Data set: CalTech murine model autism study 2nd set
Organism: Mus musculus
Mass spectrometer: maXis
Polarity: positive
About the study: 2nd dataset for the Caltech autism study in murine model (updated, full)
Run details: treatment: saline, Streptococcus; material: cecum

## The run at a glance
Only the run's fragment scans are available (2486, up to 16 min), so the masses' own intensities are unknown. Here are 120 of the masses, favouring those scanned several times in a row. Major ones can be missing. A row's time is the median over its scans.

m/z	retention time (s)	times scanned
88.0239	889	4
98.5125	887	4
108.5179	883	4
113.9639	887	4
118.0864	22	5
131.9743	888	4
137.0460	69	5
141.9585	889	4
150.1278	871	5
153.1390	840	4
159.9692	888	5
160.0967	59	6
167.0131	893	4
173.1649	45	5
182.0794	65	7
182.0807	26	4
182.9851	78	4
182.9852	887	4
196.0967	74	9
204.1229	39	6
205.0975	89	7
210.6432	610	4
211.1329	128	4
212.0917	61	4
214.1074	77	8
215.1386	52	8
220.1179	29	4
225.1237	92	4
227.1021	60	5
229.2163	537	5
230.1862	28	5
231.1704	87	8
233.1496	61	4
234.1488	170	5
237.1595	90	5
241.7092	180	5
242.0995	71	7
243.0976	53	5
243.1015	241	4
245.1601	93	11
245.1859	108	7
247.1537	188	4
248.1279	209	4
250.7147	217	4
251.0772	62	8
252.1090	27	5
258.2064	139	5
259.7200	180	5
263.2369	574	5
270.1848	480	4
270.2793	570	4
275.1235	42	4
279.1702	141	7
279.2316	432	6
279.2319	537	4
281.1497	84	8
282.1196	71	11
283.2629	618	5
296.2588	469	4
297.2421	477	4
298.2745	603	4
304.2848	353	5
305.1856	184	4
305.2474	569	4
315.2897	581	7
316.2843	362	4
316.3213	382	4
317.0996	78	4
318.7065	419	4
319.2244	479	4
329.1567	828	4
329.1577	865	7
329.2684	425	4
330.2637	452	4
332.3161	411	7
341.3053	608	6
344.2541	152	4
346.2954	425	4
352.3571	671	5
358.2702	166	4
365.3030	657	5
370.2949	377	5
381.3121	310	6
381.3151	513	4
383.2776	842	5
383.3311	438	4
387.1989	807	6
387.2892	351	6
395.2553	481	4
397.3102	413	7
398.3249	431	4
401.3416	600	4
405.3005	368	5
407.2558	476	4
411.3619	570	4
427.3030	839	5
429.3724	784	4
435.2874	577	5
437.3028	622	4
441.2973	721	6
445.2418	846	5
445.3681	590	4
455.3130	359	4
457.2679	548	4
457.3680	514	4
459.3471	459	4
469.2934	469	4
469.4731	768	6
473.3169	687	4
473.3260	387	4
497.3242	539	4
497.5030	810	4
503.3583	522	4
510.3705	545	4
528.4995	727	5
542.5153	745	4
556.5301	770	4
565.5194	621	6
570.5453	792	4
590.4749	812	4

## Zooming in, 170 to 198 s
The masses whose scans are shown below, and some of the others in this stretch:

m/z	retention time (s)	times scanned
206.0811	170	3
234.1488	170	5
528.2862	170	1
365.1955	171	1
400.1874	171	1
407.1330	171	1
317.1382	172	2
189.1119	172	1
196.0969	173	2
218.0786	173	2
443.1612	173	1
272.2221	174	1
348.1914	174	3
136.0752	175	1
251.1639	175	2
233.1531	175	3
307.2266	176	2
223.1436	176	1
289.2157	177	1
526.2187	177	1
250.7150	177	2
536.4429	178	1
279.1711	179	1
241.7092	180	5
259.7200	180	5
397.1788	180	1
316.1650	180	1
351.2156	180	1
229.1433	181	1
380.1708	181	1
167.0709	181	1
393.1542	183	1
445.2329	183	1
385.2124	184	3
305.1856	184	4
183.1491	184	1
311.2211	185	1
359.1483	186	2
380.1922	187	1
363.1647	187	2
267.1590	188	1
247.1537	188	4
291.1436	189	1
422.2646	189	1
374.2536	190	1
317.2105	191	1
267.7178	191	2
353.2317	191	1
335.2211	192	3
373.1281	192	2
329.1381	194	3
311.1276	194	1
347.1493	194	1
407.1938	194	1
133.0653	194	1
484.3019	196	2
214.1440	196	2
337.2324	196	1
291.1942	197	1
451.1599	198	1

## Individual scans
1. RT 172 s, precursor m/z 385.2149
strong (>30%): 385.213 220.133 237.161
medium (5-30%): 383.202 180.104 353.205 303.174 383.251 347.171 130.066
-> Tentative composition C22H29N2O4+. This scan alone may not settle the call. Confidence 0.80.
Assigned peaks:
  385.213: C22H29N2O4+ precursor
  237.161: C13H21N2O2+ (loss of C9H8O2)
  220.133: C13H18NO2+ (loss of C9H11NO2)
  130.066: C9H8N+

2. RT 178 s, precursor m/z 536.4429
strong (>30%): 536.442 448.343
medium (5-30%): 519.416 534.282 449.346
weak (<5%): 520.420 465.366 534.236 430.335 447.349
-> Likely formula C31H57N3O4 ([M+H]+, ion C31H58N3O4+). Confidence 0.85.
Assigned peaks:
  536.442: C31H58N3O4+ precursor
  519.416: C31H55N2O4+ (loss of NH3)
  465.366: C27H49N2O4+ (loss of C4H9N)
  448.343: C27H46NO4+ (loss of C4H12N2)
  447.349: C28H47O4+ (loss of C3H11N3)
Ranked candidates for C31H57N3O4 [M+H]+:
  CC(CCC(=O)NCCCNCCCCN)C1CCC2C3C(O)C(O)C4CC(O)CCC4(C)C3CCC12C (in silico) 13%
  Spermidine-CA, CC(CCC(=O)NCCCNCCCCN)C1CCC2C3C(O)CC4CC(O)CCC4(C)C3CC(O)C12C (in silico) 3%
  other 84%

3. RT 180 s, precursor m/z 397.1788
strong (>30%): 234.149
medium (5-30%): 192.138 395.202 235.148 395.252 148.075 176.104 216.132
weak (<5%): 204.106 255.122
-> Tentative composition C19H29N2O5S+. This scan alone may not settle the call. Confidence 0.68.
Assigned peaks:
  234.149: C14H20NO2+ (loss of C5H9NO3S)
  204.106: C9H18NO2S+ (loss of C10H11NO3)
  192.138: C12H18NO+
  148.075: C9H10NO+

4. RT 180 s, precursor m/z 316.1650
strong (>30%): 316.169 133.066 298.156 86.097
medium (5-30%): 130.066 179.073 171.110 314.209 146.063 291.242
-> Tentative composition C17H22N3O3+. Confidence 0.61.
Assigned peaks:
  316.169: C17H22N3O3+ precursor
  298.156: C17H20N3O2+ (loss of H2O)
  179.073: C13H9N+•
  133.066: C9H9O+ (loss of C8H13N3O2)
  130.066: C9H8N+ (loss of C8H14N2O3)
  86.097: C5H12N+
Ranked candidates for C17H21N3O3 [M+H]+:
  CC(C)CC1NC(=O)C2CC3(O)c4ccccc4NC3N2C1=O 21%
  other 79%

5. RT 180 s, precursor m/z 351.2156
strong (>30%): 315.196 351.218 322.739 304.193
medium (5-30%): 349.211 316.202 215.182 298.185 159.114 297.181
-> Tentative composition C20H31O5+. Much of the strong signal is not assigned to this ion.

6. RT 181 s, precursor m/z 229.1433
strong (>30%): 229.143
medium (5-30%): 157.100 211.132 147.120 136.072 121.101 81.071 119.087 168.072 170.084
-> Tentative composition C12H21O4+.

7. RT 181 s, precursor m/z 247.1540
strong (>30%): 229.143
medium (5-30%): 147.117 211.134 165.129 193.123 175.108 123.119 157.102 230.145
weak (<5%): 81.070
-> Likely formula C12H22O5 ([M+H]+, ion C12H23O5+). Confidence 0.97.
Assigned peaks:
  229.143: C12H21O4+ (loss of H2O)
  211.134: C12H19O3+ (loss of 2 H2O)
  193.123: C12H17O2+ (loss of 3 H2O)
  165.129: C11H17O+
  157.102: C12H13+
  147.117: C11H15+
  81.070: C6H9+ (loss of C6H14O5)

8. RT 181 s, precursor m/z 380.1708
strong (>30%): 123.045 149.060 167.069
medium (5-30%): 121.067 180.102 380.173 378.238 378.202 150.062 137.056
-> Tentative composition C19H26NO7+. Confidence 0.61.
Assigned peaks:
  380.173: C19H26NO7+ precursor
  180.102: C10H14NO2+
  149.060: C9H9O2+
  123.045: C7H7O2+

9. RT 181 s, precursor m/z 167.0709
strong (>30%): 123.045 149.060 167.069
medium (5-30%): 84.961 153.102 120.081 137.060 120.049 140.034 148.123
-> Losses from the precursor: H2O to 149.060, CH2O to 137.060. Tentative formulas, best first: C9H11O3+, score 0.93. Top candidate: [M+H]+ of C9H10O3. If C9H11O3+: fragment formulas: 149.060 C9H9O2+, 137.060 C8H9O2+, 123.045 C7H7O2+. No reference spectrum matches.

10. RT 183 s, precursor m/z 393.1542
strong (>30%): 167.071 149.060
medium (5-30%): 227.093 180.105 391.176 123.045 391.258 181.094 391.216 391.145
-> Tentative composition C20H25O8+. Confidence 0.60.
Assigned peaks:
  227.093: C11H15O5+ (loss of C9H10O3)
  167.071: C9H11O3+
  149.060: C9H9O2+
  123.045: C7H7O2+

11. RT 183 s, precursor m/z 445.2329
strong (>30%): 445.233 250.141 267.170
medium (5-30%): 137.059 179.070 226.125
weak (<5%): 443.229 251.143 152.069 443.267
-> [M+H]+ of C24H32N2O6; best candidate, uncertain: JBIR-94, COc1cc(CCC(=O)NCCCCNC(=O)CCc2ccc(O)c(OC)c2)ccc1O. Confidence 0.51. Class: Phenols.
Assigned peaks:
  445.233: C24H33N2O6+ precursor
  267.170: C14H23N2O3+ (loss of C10H10O3)
  179.070: C10H11O3+
  137.059: C8H9O2+
Ranked candidates for C24H32N2O6 [M+H]+:
  JBIR-94, COc1cc(CCC(=O)NCCCCNC(=O)CCc2ccc(O)c(OC)c2)ccc1O 51%
  other 49%

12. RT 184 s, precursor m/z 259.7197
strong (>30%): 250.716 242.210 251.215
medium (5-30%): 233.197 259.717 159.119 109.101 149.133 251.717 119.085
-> No confident formula. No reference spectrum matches.

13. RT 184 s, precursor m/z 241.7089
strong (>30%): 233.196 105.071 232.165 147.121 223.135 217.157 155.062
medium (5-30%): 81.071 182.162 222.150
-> No confident formula. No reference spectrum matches.

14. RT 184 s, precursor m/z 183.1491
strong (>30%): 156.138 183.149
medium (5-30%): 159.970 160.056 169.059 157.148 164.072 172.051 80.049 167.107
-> Likely formula C10H18N2O ([M+H]+, ion C10H19N2O+). This scan alone may not settle the call. Confidence 0.90.
Assigned peaks:
  183.149: C10H19N2O+ precursor
  156.138: C9H18NO+ (loss of HCN)
  80.049: C5H6N+ (loss of C5H13NO)

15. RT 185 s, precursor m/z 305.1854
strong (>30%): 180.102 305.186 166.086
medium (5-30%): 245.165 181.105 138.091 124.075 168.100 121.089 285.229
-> Composition C17H25N2O3+; not identified further. Confidence 0.98.
Assigned peaks:
  305.186: C17H25N2O3+ precursor
  245.165: C15H21N2O+ (loss of C2H4O2)
  180.102: C10H14NO2+ (loss of C7H11NO)
  166.086: C9H12NO2+ (loss of C8H13NO)
  138.091: C8H12NO+ (loss of C9H13NO2)
  124.075: C7H10NO+ (loss of C10H15NO2)

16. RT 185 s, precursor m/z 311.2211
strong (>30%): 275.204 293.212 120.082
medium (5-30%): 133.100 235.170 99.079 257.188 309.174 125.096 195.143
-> Losses from the precursor: H2O to 293.212. No confident formula. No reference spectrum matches.

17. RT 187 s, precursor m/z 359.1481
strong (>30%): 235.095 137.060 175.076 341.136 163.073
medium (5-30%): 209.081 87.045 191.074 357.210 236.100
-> Likely formula C20H22O6 ([M+H]+, ion C20H23O6+). This scan alone may not settle the call. Confidence 0.79.
Assigned peaks:
  235.095: C13H15O4+ (loss of C7H8O2)
  209.081: C11H13O4+ (loss of C9H10O2)
  175.076: C11H11O2+ (loss of C9H12O4)
  137.060: C8H9O2+
  87.045: C4H7O2+

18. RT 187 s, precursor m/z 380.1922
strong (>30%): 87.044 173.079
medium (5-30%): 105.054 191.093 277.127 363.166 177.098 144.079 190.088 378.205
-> Tentative composition C16H30NO9+. This ion alone may not settle the call. Confidence 0.71.
Assigned peaks:
  363.166: C16H27O9+ (loss of NH3)
  277.127: C12H21O7+ (loss of C4H9NO2)
  191.093: C8H15O5+ (loss of C8H15NO4)
  190.088: C11H12NO2+
  105.054: C4H9O3+
  87.044: C4H7O2+

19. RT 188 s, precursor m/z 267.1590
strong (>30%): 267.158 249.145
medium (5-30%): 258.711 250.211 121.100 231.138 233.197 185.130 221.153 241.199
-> Likely formula C15H22O4 ([M+H]+, ion C15H23O4+).

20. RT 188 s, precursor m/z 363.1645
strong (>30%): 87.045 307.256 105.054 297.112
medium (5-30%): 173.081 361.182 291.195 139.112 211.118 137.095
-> [M+H]+ of C16H26O9; best candidate, uncertain: CC(O)CC(=O)OC(C)CC(=O)OC(C)CC(=O)OC(C)CC(=O)O. Much of the strong signal is not assigned to this ion.

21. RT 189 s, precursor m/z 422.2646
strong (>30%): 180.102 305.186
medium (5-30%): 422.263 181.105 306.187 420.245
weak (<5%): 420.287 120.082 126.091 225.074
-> Tentative composition C22H36N3O5+. Confidence 0.78.
Assigned peaks:
  422.263: C22H36N3O5+ precursor
  305.186: C17H25N2O3+ (loss of C5H11NO2)
  180.102: C10H14NO2+
Ranked candidates for C22H32N2O5 [M+NH4]+:
  COC(=O)C(Cc1ccccc1)NC(=O)C1CCC(NC(=O)OC(C)(C)C)CC1 (in silico) 10%
  COC(=O)C(Cc1ccccc1)NC(=O)C1(NC(=O)OC(C)(C)C)CCCCC1 8%
  COC(=O)C(Cc1ccccc1)NC(=O)CC1CCN(C(=O)OC(C)(C)C)CC1 3%
  other 79%

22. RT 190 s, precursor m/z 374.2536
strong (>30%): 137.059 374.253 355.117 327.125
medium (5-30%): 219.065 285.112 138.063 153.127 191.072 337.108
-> Tentative composition C19H36NO6+. This spectrum alone may not be enough to confirm it.

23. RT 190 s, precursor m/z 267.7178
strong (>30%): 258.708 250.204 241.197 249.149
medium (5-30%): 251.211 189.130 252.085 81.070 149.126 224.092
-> No confident formula. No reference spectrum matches.

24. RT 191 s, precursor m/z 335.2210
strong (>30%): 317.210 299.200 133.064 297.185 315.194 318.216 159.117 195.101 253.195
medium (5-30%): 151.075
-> Composition C20H31O4+; not identified further. Confidence 0.97.
Assigned peaks:
  317.210: C20H29O3+ (loss of H2O)
  299.200: C20H27O2+ (loss of 2 H2O)
  253.195: C19H25+
  195.101: C11H15O3+ (loss of C9H16O)
  159.117: C12H15+ (loss of C8H16O4)
  151.075: C9H11O2+ (loss of C11H20O2)
  133.064: C9H9O+

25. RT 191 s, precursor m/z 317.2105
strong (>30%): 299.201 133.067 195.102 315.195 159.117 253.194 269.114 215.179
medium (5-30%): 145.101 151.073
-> Losses from the precursor: H2O to 299.201, CH2O2 + H2O to 253.194. By mass alone: 159.117 C12H15+. No confident formula. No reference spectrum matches.

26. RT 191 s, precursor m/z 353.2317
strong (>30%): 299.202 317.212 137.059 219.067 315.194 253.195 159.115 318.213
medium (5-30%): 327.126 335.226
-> Likely formula C20H32O5 ([M+H]+, ion C20H33O5+).

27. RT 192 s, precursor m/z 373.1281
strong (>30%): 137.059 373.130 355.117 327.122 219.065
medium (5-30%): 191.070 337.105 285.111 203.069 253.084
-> Likely formula C20H20O7 ([M+H]+, ion C20H21O7+). Confidence 0.84.
Assigned peaks:
  373.130: C20H21O7+ precursor
  355.117: C20H19O6+ (loss of H2O)
  327.122: C19H19O5+ (loss of CH2O2)
  285.111: C17H17O4+ (loss of C3H4O3)
  219.065: C12H11O4+ (loss of C8H10O3)
  203.069: C12H11O3+ (loss of C8H10O4)
  191.070: C11H11O3+ (loss of C9H10O4)
  137.059: C8H9O2+

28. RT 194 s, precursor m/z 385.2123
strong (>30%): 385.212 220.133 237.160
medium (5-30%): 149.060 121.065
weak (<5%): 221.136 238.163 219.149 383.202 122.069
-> Composition C22H29N2O4+; not identified further. Confidence 0.99.
Assigned peaks:
  385.212: C22H29N2O4+ precursor
  237.160: C13H21N2O2+ (loss of C9H8O2)
  220.133: C13H18NO2+ (loss of C9H11NO2)
  149.060: C9H9O2+
  121.065: C8H9O+

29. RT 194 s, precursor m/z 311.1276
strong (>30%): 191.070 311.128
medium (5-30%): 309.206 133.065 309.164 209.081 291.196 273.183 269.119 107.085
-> Tentative composition C19H19O4+. Confidence 0.63.
Assigned peaks:
  311.128: C19H19O4+ precursor
  269.119: C17H17O3+ (loss of C2H2O)
  209.081: C11H13O4+ (loss of C8H6)
  191.070: C11H11O3+ (loss of C8H8O)
  133.065: C9H9O+ (loss of C10H10O3)
  107.085: C8H11+

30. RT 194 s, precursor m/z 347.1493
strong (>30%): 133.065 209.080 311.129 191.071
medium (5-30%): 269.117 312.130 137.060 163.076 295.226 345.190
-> Likely formula C19H22O6 ([M+H]+, ion C19H23O6+). Confidence 0.82.
Assigned peaks:
  311.129: C19H19O4+ (loss of 2 H2O)
  269.117: C17H17O3+ (loss of C2H6O3)
  209.080: C11H13O4+ (loss of C8H10O2)
  191.071: C11H11O3+ (loss of C8H12O3)
  163.076: C10H11O2+ (loss of C9H12O4)
  137.060: C8H9O2+
  133.065: C9H9O+

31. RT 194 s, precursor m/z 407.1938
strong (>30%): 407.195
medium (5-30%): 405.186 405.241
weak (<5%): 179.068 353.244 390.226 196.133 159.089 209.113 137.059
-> Composition C22H28N2NaO4+; not identified further. This ion alone may not settle the call.

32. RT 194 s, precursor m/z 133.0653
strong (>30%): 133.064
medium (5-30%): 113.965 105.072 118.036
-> Tentative composition C9H9O+. May be an in-source fragment.

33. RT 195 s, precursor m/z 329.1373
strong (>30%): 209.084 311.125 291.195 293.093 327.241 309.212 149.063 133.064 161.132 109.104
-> Appears at about the same time as scan 30, and together they fit one molecule, C19H22O6, as [M+H]+ there and [M+H-H2O]+ here. Going by this scan only: Losses from the precursor: H2O to 311.125. No confident formula. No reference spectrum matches.

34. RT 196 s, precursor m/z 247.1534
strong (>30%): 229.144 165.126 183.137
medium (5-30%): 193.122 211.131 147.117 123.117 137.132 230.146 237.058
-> Likely formula C12H22O5 ([M+H]+, ion C12H23O5+). Confidence 0.91.
Assigned peaks:
  229.144: C12H21O4+ (loss of H2O)
  193.122: C12H17O2+ (loss of 3 H2O)
  183.137: C11H19O2+ (loss of CH2O2 + H2O)
  147.117: C11H15+
  137.132: C10H17+ (loss of C2H6O5)
  123.117: C9H15+ (loss of C3H8O5)

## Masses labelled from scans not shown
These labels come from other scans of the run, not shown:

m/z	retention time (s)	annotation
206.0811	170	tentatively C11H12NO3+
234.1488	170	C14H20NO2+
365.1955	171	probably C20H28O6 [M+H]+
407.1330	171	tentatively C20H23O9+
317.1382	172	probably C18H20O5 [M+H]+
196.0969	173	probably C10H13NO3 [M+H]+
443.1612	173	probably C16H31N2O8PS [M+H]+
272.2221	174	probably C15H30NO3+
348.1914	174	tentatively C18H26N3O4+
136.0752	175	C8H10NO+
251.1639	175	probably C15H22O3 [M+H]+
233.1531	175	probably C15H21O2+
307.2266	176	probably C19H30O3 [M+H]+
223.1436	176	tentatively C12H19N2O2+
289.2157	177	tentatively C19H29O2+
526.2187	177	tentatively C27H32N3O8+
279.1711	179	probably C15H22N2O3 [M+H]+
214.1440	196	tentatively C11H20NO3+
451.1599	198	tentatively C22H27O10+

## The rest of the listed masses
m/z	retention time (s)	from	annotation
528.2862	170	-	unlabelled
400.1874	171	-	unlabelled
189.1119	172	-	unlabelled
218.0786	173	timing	probably [M+Na]+ of the molecule that gives 196.0969 (C10H13NO3)
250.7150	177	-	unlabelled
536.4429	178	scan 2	probably C31H57N3O4 [M+H]+
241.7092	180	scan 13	unlabelled
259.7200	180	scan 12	unlabelled
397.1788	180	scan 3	tentatively C19H29N2O5S+
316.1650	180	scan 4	tentatively C17H22N3O3+
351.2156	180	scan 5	tentatively C20H31O5+ (the spectrum may be mixed)
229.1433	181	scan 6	tentatively C12H21O4+
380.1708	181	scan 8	tentatively C19H26NO7+
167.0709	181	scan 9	unlabelled
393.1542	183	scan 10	tentatively C20H25O8+
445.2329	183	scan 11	tentatively JBIR-94, C24H32N2O6 [M+H]+
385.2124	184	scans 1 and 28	tentatively C22H29N2O4+
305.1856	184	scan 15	C17H25N2O3+
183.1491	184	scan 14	probably C10H18N2O [M+H]+
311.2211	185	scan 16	unlabelled
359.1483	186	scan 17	probably C20H22O6 [M+H]+
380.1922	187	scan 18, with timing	probably [M+NH4]+ of the molecule that gives 363.1647 (C16H26O9)
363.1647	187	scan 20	tentatively CC(O)CC(=O)OC(C)CC(=O)OC(C)CC(=O)OC(C)CC(=O)O, C16H26O9 [M+H]+ (the spectrum may be mixed)
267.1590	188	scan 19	probably C15H22O4 [M+H]+
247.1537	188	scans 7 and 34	probably C12H22O5 [M+H]+
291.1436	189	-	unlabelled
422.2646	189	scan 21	tentatively C22H36N3O5+
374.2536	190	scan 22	tentatively C19H36NO6+
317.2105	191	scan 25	unlabelled
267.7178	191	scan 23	unlabelled
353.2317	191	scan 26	probably C20H32O5 [M+H]+
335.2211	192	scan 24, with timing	probably [M+H-H2O]+ of the molecule that gives 353.2317 (C20H32O5)
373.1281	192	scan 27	probably C20H20O7 [M+H]+
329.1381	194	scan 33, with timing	probably [M+H-H2O]+ of the molecule that gives 347.1493 (C19H22O6)
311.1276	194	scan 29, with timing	probably [M+H-2H2O]+ of the molecule that gives 347.1493 (C19H22O6)
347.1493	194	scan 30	probably C19H22O6 [M+H]+
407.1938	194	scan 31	probably C22H28N2NaO4+
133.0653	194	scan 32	tentatively C9H9O+
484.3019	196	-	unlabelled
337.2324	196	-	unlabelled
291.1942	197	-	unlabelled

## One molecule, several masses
- At 173 s, 2 masses probably come from one molecule, C10H13NO3: 196.0969 [M+H]+ and 218.0786 [M+Na]+.
- At 187 s, 2 masses probably come from one molecule, tentatively CC(O)CC(=O)OC(C)CC(=O)OC(C)CC(=O)OC(C)CC(=O)O (C16H26O9): 363.1647 [M+H]+ and 380.1922 [M+NH4]+.
- At 191 s, 2 masses probably come from one molecule, C20H32O5: 353.2317 [M+H]+ and 335.2211 [M+H-H2O]+.
- At 194 s, 3 masses probably come from one molecule, C19H22O6: 347.1493 [M+H]+, 329.1381 [M+H-H2O]+ and 311.1276 [M+H-2H2O]+.